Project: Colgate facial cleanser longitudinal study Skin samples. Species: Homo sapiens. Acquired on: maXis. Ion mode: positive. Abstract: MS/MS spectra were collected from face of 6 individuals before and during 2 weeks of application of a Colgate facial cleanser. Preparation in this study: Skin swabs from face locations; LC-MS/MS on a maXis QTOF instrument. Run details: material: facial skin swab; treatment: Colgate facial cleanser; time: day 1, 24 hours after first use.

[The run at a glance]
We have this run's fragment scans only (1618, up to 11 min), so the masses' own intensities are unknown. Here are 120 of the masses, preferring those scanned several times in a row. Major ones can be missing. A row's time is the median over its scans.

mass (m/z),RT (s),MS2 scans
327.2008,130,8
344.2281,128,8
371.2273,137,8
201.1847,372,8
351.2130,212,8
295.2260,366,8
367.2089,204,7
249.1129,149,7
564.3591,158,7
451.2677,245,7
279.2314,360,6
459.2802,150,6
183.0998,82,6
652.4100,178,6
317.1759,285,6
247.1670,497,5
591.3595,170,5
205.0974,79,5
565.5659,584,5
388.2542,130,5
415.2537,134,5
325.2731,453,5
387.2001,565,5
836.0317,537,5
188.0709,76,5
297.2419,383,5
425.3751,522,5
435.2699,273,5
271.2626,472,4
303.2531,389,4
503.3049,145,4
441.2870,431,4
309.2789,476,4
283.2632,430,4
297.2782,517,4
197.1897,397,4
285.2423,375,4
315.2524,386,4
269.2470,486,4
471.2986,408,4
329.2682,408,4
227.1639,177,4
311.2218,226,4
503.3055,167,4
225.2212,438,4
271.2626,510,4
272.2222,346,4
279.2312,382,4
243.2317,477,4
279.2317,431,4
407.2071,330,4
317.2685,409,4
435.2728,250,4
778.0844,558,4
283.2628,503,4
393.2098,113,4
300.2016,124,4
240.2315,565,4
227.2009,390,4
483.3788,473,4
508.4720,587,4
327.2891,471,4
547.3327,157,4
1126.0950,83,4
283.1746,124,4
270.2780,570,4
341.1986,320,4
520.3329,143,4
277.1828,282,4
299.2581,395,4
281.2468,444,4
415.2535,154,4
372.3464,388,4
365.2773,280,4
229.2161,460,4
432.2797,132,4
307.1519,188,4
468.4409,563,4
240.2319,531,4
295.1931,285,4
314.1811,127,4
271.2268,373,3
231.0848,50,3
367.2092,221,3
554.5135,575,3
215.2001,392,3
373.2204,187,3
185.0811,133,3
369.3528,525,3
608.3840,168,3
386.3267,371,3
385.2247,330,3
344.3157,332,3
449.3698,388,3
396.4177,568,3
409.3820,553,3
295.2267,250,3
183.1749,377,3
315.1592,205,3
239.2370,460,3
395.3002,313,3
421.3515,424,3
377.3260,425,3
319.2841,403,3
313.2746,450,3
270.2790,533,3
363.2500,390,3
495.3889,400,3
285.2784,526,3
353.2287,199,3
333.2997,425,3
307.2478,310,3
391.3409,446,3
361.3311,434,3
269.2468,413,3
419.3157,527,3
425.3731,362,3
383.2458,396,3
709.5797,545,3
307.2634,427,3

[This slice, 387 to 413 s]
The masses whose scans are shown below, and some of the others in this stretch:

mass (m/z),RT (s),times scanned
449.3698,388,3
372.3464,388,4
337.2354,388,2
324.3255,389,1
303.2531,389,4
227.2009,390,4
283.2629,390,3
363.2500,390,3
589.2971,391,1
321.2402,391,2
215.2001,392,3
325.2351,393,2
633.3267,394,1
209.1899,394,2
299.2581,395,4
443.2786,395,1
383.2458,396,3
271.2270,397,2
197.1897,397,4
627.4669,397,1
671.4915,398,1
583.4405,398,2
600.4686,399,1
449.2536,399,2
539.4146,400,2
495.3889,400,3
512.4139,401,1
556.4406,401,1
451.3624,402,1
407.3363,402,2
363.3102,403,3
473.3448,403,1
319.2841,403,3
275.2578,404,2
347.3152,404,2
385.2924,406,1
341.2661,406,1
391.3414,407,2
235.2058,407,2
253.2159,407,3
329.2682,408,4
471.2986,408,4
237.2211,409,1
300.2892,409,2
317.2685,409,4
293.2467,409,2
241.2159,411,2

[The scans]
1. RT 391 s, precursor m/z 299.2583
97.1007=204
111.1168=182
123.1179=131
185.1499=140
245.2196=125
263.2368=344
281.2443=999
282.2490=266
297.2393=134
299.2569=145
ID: Ion formula C18H35O3+; adduct and structure open.

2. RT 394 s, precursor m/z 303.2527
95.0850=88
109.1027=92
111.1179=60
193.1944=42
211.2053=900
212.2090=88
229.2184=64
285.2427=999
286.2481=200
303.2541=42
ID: [M+H]+ of MG 14:0, C17H34O4; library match, given at the level the spectrum supports.
Assigned peaks:
- 303.2541 = C17H35O4+ precursor
- 285.2427 = C17H33O3+ loss of H2O
- 211.2053 = C14H27O+ loss of C3H8O3
- 193.1944 = C14H25+
- 111.1179 = C8H15+ loss of C9H20O4
- 95.0850 = C7H11+

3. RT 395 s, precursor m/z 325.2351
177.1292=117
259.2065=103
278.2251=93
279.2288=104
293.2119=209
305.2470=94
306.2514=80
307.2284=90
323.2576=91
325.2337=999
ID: Appears at about the same time as scan 2, and together they fit one molecule, C17H34O4, as [M+H]+ there and [M+Na]+ here. From this scan alone: Neutral losses: CH2O2 to 279.2288. Formula: undetermined. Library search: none.

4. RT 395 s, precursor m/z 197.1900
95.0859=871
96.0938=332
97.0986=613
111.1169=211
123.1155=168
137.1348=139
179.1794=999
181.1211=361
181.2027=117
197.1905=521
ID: Ion formula C13H25O+; adduct and structure open.
Assigned peaks:
- 197.1905 = C13H25O+ precursor
- 179.1794 = C13H23+ loss of H2O
- 123.1155 = C9H15+ loss of C4H10O
- 111.1169 = C8H15+ loss of C5H10O
- 95.0859 = C7H11+ loss of C6H14O

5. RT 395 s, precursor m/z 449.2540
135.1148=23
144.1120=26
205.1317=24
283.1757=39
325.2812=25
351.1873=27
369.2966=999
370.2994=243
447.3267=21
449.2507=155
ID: [M+Na]+ of C20H42O7S; probably 2-[2-(2-tetradecoxyethoxy)ethoxy]ethyl hydrogen sulfate, CCCCCCCCCCCCCCOCCOCCOCCOS(=O)(=O)O or a near isomer. Likely class: Organic sulfuric acids and derivatives.
Assigned peaks:
- 449.2507 = C20H42NaO7S+ precursor
- 369.2966 = C20H42NaO4+ loss of SO3

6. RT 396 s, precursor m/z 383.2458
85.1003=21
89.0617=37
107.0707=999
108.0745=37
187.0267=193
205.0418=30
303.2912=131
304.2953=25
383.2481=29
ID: [M+H]+ of C18H38O6S; probably 2-(2-tetradecoxyethoxy)ethyl hydrogen sulfate, CCCCCCCCCCCCCCOCCOCCOS(=O)(=O)O or a near isomer. Likely class: Organic sulfuric acids and derivatives.
Assigned peaks:
- 383.2481 = C18H39O6S+ precursor
- 303.2912 = C18H39O3+ loss of SO3
- 187.0267 = C4H11O6S+ loss of C14H28
- 107.0707 = C4H11O3+

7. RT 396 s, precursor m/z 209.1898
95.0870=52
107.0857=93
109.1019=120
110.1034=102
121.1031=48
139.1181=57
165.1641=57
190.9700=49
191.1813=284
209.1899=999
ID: Ion formula C14H25O+; adduct and structure open.

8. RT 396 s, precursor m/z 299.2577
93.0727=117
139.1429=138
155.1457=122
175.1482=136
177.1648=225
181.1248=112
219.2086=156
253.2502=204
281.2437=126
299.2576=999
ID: Ion formula C18H35O3+; adduct and structure open.

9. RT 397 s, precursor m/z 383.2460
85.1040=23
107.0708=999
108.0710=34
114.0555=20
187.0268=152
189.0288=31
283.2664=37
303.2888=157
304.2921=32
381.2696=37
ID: [M+H]+ of C18H38O6S; a weak lead is 2-(2-tetradecoxyethoxy)ethyl hydrogen sulfate, CCCCCCCCCCCCCCOCCOCCOS(=O)(=O)O or something close to it. Likely class: Organic sulfuric acids and derivatives. A better scan would help confirm this.
Assigned peaks:
- 303.2888 = C18H39O3+ loss of SO3
- 187.0268 = C4H11O6S+ loss of C14H28
- 107.0708 = C4H11O3+

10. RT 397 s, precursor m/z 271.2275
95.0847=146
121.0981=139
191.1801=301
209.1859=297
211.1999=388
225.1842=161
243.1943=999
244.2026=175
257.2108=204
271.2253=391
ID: A weak lead: FA 14:1 ester of ethylene glycol, C16H30O3, [M+H]+. A better scan would help confirm this.
Assigned peaks:
- 271.2253 = C16H31O3+ precursor
- 257.2108 = C15H29O3+ loss of CH2
- 243.1943 = C14H27O3+ loss of C2H4
- 225.1842 = C14H25O2+ loss of C2H6O
- 191.1801 = C14H23+
- 95.0847 = C7H11+ loss of C9H20O3

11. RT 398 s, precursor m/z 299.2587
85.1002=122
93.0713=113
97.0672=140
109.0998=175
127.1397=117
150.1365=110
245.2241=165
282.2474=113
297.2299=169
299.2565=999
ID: Best ion formula, uncertain: C18H35O3+.

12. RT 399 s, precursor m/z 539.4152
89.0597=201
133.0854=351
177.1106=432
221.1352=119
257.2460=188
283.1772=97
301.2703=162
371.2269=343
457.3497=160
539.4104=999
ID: Ion C28H59O9+, likely [M+H]+ of C28H58O9; structure open.
Chance of each structure for C28H58O9 [M+H]+:
- Octaethylene glycol monododecyl ether, CCCCCCCCCCCCOCCOCCOCCOCCOCCOCCOCCOCCO, p=0.50
- other, p=0.50
Assigned peaks:
- 539.4104 = C28H59O9+ precursor
- 457.3497 = C26H49O6+
- 371.2269 = C16H35O9+ loss of C12H24
- 257.2460 = C16H33O2+
- 177.1106 = C8H17O4+
- 133.0854 = C6H13O3+
- 89.0597 = C4H9O2+

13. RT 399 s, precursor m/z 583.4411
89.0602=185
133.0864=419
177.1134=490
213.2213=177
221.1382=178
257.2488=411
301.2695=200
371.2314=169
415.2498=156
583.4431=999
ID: Ion formula C30H63O10+; adduct and structure open. Likely class: Organooxygen compounds.
Assigned peaks:
- 583.4431 = C30H63O10+ precursor
- 415.2498 = C18H39O10+ loss of C12H24
- 257.2488 = C16H33O2+
- 221.1382 = C10H21O5+
- 213.2213 = C14H29O+
- 133.0864 = C6H13O3+
- 89.0602 = C4H9O2+

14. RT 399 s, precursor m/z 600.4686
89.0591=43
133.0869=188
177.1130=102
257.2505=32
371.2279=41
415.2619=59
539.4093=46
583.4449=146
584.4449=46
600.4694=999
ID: [M+NH4]+ of C30H62O10; probably Polidocanol, CCCCCCCCCCCCOCCOCCOCCOCCOCCOCCOCCOCCOCCO or a near isomer. Likely class: Organooxygen compounds.
Assigned peaks:
- 583.4449 = C30H63O10+ loss of NH3
- 371.2279 = C16H35O9+
- 177.1130 = C8H17O4+
- 133.0869 = C6H13O3+
- 89.0591 = C4H9O2+

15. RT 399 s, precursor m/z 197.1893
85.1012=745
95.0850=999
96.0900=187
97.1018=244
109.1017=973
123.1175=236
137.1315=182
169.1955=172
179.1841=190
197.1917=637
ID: Neutral losses: CO to 169.1955. Formula candidates: C13H25O+ 0.86. Top candidate: [M+H]+ of C13H24O. Under C13H25O+: peaks explained: 169.1955 C12H25+, 137.1315 C10H17+, 123.1175 C9H15+, 109.1017 C8H13+, 97.1018 C7H13+, 95.0850 C7H11+, 85.1012 C6H13+. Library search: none.

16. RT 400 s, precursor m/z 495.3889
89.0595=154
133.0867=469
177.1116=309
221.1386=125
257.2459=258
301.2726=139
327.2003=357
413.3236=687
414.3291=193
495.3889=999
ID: Ion C26H55O8+, likely [M+H]+ of C26H54O8; structure open. Likely class: Organooxygen compounds.
Assigned peaks:
- 495.3889 = C26H55O8+ precursor
- 413.3236 = C24H45O5+
- 327.2003 = C14H31O8+ loss of C12H24
- 301.2726 = C18H37O3+ loss of C8H18O5
- 257.2459 = C16H33O2+
- 221.1386 = C10H21O5+
- 177.1116 = C8H17O4+
- 133.0867 = C6H13O3+
- 89.0595 = C4H9O2+

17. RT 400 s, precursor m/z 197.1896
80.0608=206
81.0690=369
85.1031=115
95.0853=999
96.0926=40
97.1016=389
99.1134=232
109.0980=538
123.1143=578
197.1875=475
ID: Ion formula C13H25O+; adduct and structure open.
Assigned peaks:
- 197.1875 = C13H25O+ precursor
- 97.1016 = C7H13+ loss of C6H12O
- 95.0853 = C7H11+ loss of C6H14O
- 81.0690 = C6H9+ loss of C7H16O

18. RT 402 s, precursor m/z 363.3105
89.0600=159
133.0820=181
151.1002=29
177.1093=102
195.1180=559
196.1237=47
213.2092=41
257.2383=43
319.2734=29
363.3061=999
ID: By mass alone: 89.0600 C4H9O2+. Formula: undetermined. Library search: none.

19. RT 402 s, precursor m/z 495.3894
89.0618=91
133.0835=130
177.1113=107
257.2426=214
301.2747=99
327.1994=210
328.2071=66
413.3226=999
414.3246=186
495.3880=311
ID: Ion C26H55O8+, likely [M+H]+ of C26H54O8; structure open. A better scan would help confirm this.
Chance of each structure for C26H54O8 [M+H]+:
- Dodecylheptaglycol, CCCCCCCCCCCCOCCOCCOCCOCCOCCOCCOCCO, p=0.31
- CCCCCCOCCOCCOCCOCCOCCOCCOCCOCCCCCC, p=0.05
- CCCCCCCOCCOCCOCCOCCOCCOCCOCCOCCCCC, p=0.03
- CCCCCCCC(CCCC)OCCOCCOCCOCCOCCOCCOCCO, p=0.03
- other, p=0.58
Assigned peaks:
- 495.3880 = C26H55O8+ precursor
- 413.3226 = C24H45O5+
- 327.1994 = C14H31O8+ loss of C12H24
- 301.2747 = C18H37O3+ loss of C8H18O5
- 177.1113 = C8H17O4+

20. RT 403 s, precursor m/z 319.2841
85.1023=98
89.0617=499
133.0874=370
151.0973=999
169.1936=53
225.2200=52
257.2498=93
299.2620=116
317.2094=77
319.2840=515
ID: Ion C18H39O4+, likely [M+H]+ of C18H38O4; structure open. A better scan would help confirm this.
Assigned peaks:
- 319.2840 = C18H39O4+ precursor
- 225.2200 = C15H29O+
- 169.1936 = C12H25+ loss of C6H14O4
- 151.0973 = C6H15O4+ loss of C12H24
- 85.1023 = C6H13+

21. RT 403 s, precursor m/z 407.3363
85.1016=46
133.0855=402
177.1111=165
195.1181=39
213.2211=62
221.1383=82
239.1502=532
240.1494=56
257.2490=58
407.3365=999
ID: Tentative: Laureth-5 (C22H46O6, [M+H]+), CCCCCCCCCCCCOCCOCCOCCOCCOCCO, or a close isomer. Chain, branch and double-bond positions are not determined.
Assigned peaks:
- 407.3365 = C22H47O6+ precursor
- 239.1502 = C10H23O6+ loss of C12H24
- 85.1016 = C6H13+

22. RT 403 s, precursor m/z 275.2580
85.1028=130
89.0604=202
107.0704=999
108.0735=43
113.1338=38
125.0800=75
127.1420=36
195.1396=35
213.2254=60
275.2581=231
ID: Ion C16H35O3+, likely [M+H]+ of C16H34O3; structure open. Likely class: Organooxygen compounds. A better scan would help confirm this.
Chance of each structure for C16H34O3 [M+H]+:
- 2-(2-dodecoxyethoxy)ethanol, CCCCCCCCCCCCOCCOCCO, p=0.37
- other, p=0.63
Assigned peaks:
- 275.2581 = C16H35O3+ precursor
- 107.0704 = C4H11O3+ loss of C12H24

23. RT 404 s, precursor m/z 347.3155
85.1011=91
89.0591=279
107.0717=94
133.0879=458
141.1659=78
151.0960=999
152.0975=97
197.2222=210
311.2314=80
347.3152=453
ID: Ion C20H43O4+, likely [M+H]+ of C20H42O4; structure open. Likely class: Organooxygen compounds.
Chance of each structure for C20H42O4 [M+H]+:
- 2-[2-(2-tetradecoxyethoxy)ethoxy]ethanol, CCCCCCCCCCCCCCOCCOCCOCCO, p=0.44
- 1-[2-[2-(2-hexoxyethoxy)ethoxy]ethoxy]octane, CCCCCCCCOCCOCCOCCOCCCCCC, p=0.03
- 2-[2-(2-tetradecan-5-yloxyethoxy)ethoxy]ethanol, CCCCCCCCCC(CCCC)OCCOCCOCCO, p=0.03
- other, p=0.50
Assigned peaks:
- 347.3152 = C20H43O4+ precursor
- 151.0960 = C6H15O4+ loss of C14H28
- 85.1011 = C6H13+

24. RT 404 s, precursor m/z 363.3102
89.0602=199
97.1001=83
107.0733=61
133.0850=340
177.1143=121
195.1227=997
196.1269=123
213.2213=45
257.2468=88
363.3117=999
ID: Formula C20H42O5, ion [M+H]+. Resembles 3,6,9,12-Tetraoxatetracosan-1-ol (CCCCCCCCCCCCOCCOCCOCCOCCO) but not peak for peak; possibly an isomer. Chain isomers are possible.
Assigned peaks:
- 363.3117 = C20H43O5+ precursor
- 257.2468 = C16H33O2+ loss of C4H10O3
- 213.2213 = C14H29O+ loss of C6H14O4
- 195.1227 = C8H19O5+ loss of C12H24

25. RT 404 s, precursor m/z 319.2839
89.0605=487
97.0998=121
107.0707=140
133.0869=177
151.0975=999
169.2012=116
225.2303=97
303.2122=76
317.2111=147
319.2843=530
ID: Ion C18H39O4+, likely [M+H]+ of C18H38O4; structure open. A better scan would help confirm this.
Assigned peaks:
- 319.2843 = C18H39O4+ precursor
- 151.0975 = C6H15O4+ loss of C12H24
- 107.0707 = C4H11O3+
- 97.0998 = C7H13+

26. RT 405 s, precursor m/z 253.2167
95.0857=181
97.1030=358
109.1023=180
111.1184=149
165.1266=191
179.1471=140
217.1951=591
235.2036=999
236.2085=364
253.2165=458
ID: Ion formula C16H29O2+; adduct and structure open. A better scan would help confirm this.
Assigned peaks:
- 253.2165 = C16H29O2+ precursor
- 235.2036 = C16H27O+ loss of H2O
- 217.1951 = C16H25+ loss of 2 H2O
- 165.1266 = C11H17O+ loss of C5H12O
- 109.1023 = C8H13+ loss of C8H16O2
- 95.0857 = C7H11+ loss of C9H18O2

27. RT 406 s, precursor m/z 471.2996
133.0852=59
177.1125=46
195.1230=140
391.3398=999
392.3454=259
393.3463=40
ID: [M+H]+ of C22H46O8S; probably CCCCCCCCCCCCCCOCCOCCOCCOCCOS(=O)(=O)O or a near isomer.
Assigned peaks:
- 391.3398 = C22H47O5+ loss of SO3
- 195.1230 = C8H19O5+
- 177.1125 = C8H17O4+
- 133.0852 = C6H13O3+

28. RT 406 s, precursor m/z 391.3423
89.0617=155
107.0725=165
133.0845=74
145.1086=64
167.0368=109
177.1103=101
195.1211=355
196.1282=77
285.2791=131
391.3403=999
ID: Ion C22H47O5+, likely [M+H]+ of C22H46O5; structure open.

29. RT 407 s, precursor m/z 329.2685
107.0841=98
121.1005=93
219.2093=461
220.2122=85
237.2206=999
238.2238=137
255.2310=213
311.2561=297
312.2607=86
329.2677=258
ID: Ion formula C19H37O4+; adduct and structure open.
Assigned peaks:
- 329.2677 = C19H37O4+ precursor
- 311.2561 = C19H35O3+ loss of H2O
- 255.2310 = C16H31O2+ loss of C3H6O2
- 237.2206 = C16H29O+ loss of C3H8O3
- 219.2093 = C16H27+
- 121.1005 = C9H13+
- 107.0841 = C8H11+

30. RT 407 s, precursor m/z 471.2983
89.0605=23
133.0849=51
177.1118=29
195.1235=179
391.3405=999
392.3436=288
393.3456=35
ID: [M+H]+ of C22H46O8S; probably CCCCCCCCCCCCCCOCCOCCOCCOCCOS(=O)(=O)O or a near isomer. Likely class: Organic sulfuric acids and derivatives.
Assigned peaks:
- 391.3405 = C22H47O5+ loss of SO3
- 195.1235 = C8H19O5+
- 133.0849 = C6H13O3+

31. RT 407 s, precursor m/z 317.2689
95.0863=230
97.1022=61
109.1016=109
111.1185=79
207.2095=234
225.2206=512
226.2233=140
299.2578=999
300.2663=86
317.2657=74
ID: Likely the lipid MG 15:0 (C18H36O4, [M+H]+).
Assigned peaks:
- 317.2657 = C18H37O4+ precursor
- 299.2578 = C18H35O3+ loss of H2O
- 225.2206 = C15H29O+ loss of C3H8O3
- 207.2095 = C15H27+
- 109.1016 = C8H13+
- 97.1022 = C7H13+
- 95.0863 = C7H11+

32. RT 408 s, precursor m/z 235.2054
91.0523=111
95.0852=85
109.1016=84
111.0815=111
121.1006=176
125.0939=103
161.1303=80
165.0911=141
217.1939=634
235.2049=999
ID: Ion formula C16H27O+; adduct and structure open.
Chance of each structure for C16H26O [M+H]+:
- CC1CC(C)(C)C2=CCC3(C)OC3C2C1(C)C, p=0.13
- 2-butyl-4-prop-2-enyl-1-oxaspiro[4.5]dec-3-ene, C=CCC1=CC(CCCC)OC12CCCCC2, p=0.10
- 2-butyl-3-prop-2-enyl-1-oxaspiro[4.5]dec-3-ene, C=CCC1=CC2(CCCCC2)OC1CCCC, p=0.10
- CC1=CC(O)CC(CC2CC=C(C)C2(C)C)C1, p=0.08
- other, p=0.59
Assigned peaks:
- 235.2049 = C16H27O+ precursor
- 217.1939 = C16H25+ loss of H2O
- 121.1006 = C9H13+ loss of C7H14O
- 111.0815 = C7H11O+ loss of C9H16
- 109.1016 = C8H13+ loss of C8H14O
- 95.0852 = C7H11+ loss of C9H16O

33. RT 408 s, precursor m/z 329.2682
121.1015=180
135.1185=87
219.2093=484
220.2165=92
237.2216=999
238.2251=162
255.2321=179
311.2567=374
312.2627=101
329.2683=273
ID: Ion formula C19H37O4+; adduct and structure open.
Assigned peaks:
- 329.2683 = C19H37O4+ precursor
- 311.2567 = C19H35O3+ loss of H2O
- 255.2321 = C16H31O2+ loss of C3H6O2
- 237.2216 = C16H29O+ loss of C3H8O3
- 219.2093 = C16H27+
- 121.1015 = C9H13+

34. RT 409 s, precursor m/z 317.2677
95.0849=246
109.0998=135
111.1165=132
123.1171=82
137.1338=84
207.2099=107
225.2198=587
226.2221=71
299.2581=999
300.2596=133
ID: Likely the lipid MG 15:0 (C18H36O4, [M+H]+).
Assigned peaks:
- 299.2581 = C18H35O3+ loss of H2O
- 225.2198 = C15H29O+ loss of C3H8O3
- 207.2099 = C15H27+
- 123.1171 = C9H15+
- 111.1165 = C8H15+
- 109.0998 = C8H13+
- 95.0849 = C7H11+

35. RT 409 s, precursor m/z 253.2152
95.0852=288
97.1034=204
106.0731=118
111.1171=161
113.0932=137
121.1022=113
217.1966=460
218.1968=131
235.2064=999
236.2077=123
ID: Ion C16H29O2+, likely [M+H]+ of C16H28O2; structure open. A better scan would help confirm this.
Assigned peaks:
- 235.2064 = C16H27O+ loss of H2O
- 121.1022 = C9H13+ loss of C7H16O2
- 111.1171 = C8H15+ loss of C8H14O2
- 95.0852 = C7H11+ loss of C9H18O2

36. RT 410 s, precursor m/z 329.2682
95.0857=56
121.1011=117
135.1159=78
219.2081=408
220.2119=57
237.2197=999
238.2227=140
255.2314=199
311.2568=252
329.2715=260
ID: Likely the lipid MG 16:1 (C19H36O4, [M+H]+).
Assigned peaks:
- 329.2715 = C19H37O4+ precursor
- 311.2568 = C19H35O3+ loss of H2O
- 255.2314 = C16H31O2+ loss of C3H6O2
- 237.2197 = C16H29O+ loss of C3H8O3
- 135.1159 = C10H15+
- 121.1011 = C9H13+
- 95.0857 = C7H11+

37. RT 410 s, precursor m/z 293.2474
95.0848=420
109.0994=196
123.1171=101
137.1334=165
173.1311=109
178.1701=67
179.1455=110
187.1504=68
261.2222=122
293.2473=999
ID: Ion formula C19H33O2+; adduct and structure open.
Assigned peaks:
- 293.2473 = C19H33O2+ precursor
- 261.2222 = C18H29O+ loss of CH4O
- 137.1334 = C10H17+ loss of C9H16O2
- 123.1171 = C9H15+ loss of C10H18O2
- 95.0848 = C7H11+ loss of C12H22O2

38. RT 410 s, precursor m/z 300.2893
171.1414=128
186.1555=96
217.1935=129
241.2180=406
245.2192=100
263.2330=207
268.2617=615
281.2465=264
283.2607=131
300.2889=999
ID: Ion C18H38NO2+, likely [M+H]+ of C18H37NO2; structure open.

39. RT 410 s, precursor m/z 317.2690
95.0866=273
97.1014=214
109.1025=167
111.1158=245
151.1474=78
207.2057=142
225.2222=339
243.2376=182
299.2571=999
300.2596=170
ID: Ion C18H37O4+, likely [M+H]+ of C18H36O4; structure open. A better scan would help confirm this.
Assigned peaks:
- 299.2571 = C18H35O3+ loss of H2O
- 225.2222 = C15H29O+ loss of C3H8O3
- 151.1474 = C11H19+
- 111.1158 = C8H15+
- 97.1014 = C7H13+
- 95.0866 = C7H11+

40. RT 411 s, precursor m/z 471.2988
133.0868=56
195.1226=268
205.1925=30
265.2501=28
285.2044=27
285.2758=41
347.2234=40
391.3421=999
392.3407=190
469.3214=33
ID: Best ion formula, uncertain: C22H47O8S+. This ion alone may not settle the call.
Assigned peaks:
- 391.3421 = C22H47O5+ loss of SO3
- 195.1226 = C8H19O5+
- 133.0868 = C6H13O3+

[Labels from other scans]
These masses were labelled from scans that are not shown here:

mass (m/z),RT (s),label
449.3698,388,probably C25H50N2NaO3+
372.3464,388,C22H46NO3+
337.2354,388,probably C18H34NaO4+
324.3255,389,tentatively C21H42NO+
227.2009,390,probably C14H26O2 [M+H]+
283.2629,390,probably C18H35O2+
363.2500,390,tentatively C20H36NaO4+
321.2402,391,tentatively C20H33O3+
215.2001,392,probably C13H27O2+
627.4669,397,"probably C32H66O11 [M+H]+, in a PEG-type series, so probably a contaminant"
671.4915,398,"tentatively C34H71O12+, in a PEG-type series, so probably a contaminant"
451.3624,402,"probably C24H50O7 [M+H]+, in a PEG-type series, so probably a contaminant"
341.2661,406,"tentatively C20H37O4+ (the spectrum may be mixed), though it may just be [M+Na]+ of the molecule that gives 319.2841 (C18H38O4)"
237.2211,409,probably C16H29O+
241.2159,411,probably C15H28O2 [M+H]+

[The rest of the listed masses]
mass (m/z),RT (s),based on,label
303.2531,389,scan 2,"putatively MG 14:0, C17H34O4 [M+H]+"
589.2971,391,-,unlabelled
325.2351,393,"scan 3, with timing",probably [M+Na]+ of the molecule that gives 303.2531 (putatively MG 14:0)
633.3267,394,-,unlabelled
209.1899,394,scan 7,probably C14H25O+
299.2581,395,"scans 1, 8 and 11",probably C18H35O3+
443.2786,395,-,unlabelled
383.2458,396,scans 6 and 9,"likely 2-(2-tetradecoxyethoxy)ethyl hydrogen sulfate or an isomer, C18H38O6S [M+H]+, usually a lab contaminant"
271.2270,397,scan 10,"tentatively FA 14:1 ester of ethylene glycol, C16H30O3 [M+H]+"
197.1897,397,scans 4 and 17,C13H25O+
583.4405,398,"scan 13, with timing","probably [M+H]+ of the molecule that gives 600.4686 (likely Polidocanol or an isomer), usually a lab contaminant"
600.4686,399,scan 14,"likely Polidocanol or an isomer, C30H62O10 [M+NH4]+, usually a lab contaminant"
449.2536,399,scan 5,"likely 2-[2-(2-tetradecoxyethoxy)ethoxy]ethyl hydrogen sulfate or an isomer, C20H42O7S [M+Na]+, usually a lab contaminant"
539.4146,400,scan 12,"probably C28H58O9 [M+H]+, in a PEG-type series, so probably a contaminant"
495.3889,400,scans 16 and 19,"probably C26H54O8 [M+H]+, in a PEG-type series, so probably a contaminant"
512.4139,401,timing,"probably [M+NH4]+ of the molecule that gives 495.3889 (C26H54O8), in a PEG-type series, so probably a contaminant"
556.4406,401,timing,"probably [M+NH4]+ of the molecule that gives 539.4146 (C28H58O9), in a PEG-type series, so probably a contaminant"
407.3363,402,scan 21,"tentatively Laureth-5 or an isomer, C22H46O6 [M+H]+, usually a lab contaminant"
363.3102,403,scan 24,"tentatively 3,6,9,12-Tetraoxatetracosan-1-ol or an isomer, C20H42O5 [M+H]+, usually a lab contaminant"
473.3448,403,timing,"probably [M+Na]+ of the molecule that gives 451.3624 (C24H50O7), in a PEG-type series, so probably a contaminant"
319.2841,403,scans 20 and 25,"probably C18H38O4 [M+H]+, in a PEG-type series, so probably a contaminant"
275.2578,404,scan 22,"probably C16H34O3 [M+H]+, in a PEG-type series, so probably a contaminant"
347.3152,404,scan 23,probably C20H42O4 [M+H]+
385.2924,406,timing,"probably [M+Na]+ of the molecule that gives 363.3102 (tentatively 3,6,9,12-Tetraoxatetracosan-1-ol or an isomer), usually a lab contaminant"
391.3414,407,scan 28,probably C22H46O5 [M+H]+
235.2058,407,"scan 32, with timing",probably [M+H-H2O]+ of the molecule that gives 253.2159 (C16H28O2)
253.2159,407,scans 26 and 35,probably C16H28O2 [M+H]+
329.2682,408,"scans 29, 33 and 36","likely MG 16:1, C19H36O4 [M+H]+"
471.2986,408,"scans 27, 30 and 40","likely CCCCCCCCCCCCCCOCCOCCOCCOCCOS(=O)(=O)O or an isomer, C22H46O8S [M+H]+, usually a lab contaminant"
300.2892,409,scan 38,probably C18H37NO2 [M+H]+
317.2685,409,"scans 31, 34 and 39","likely MG 15:0, C18H36O4 [M+H]+"
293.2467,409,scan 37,C19H33O2+

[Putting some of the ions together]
- At 389 s, 2 masses probably come from one molecule, putatively MG 14:0 (C17H34O4): 303.2531 [M+H]+ and 325.2351 [M+Na]+.
- At 399 s, 2 masses probably come from one molecule, likely Polidocanol or an isomer (C30H62O10), usually a lab contaminant: 600.4686 [M+NH4]+ and 583.4405 [M+H]+.
- At 400 s, 2 masses probably come from one molecule, C28H58O9, in a PEG-type series, so probably a contaminant: 539.4146 [M+H]+ and 556.4406 [M+NH4]+.
- At 400 s, 2 masses probably come from one molecule, C26H54O8, in a PEG-type series, so probably a contaminant: 495.3889 [M+H]+ and 512.4139 [M+NH4]+.
- At 402 s, 2 masses probably come from one molecule, C24H50O7, in a PEG-type series, so probably a contaminant: 451.3624 [M+H]+ and 473.3448 [M+Na]+.
- At 403 s, 2 masses probably come from one molecule, tentatively 3,6,9,12-Tetraoxatetracosan-1-ol or an isomer (C20H42O5), usually a lab contaminant: 363.3102 [M+H]+ and 385.2924 [M+Na]+.
- At 407 s, 2 masses probably come from one molecule, C16H28O2: 253.2159 [M+H]+ and 235.2058 [M+H-H2O]+.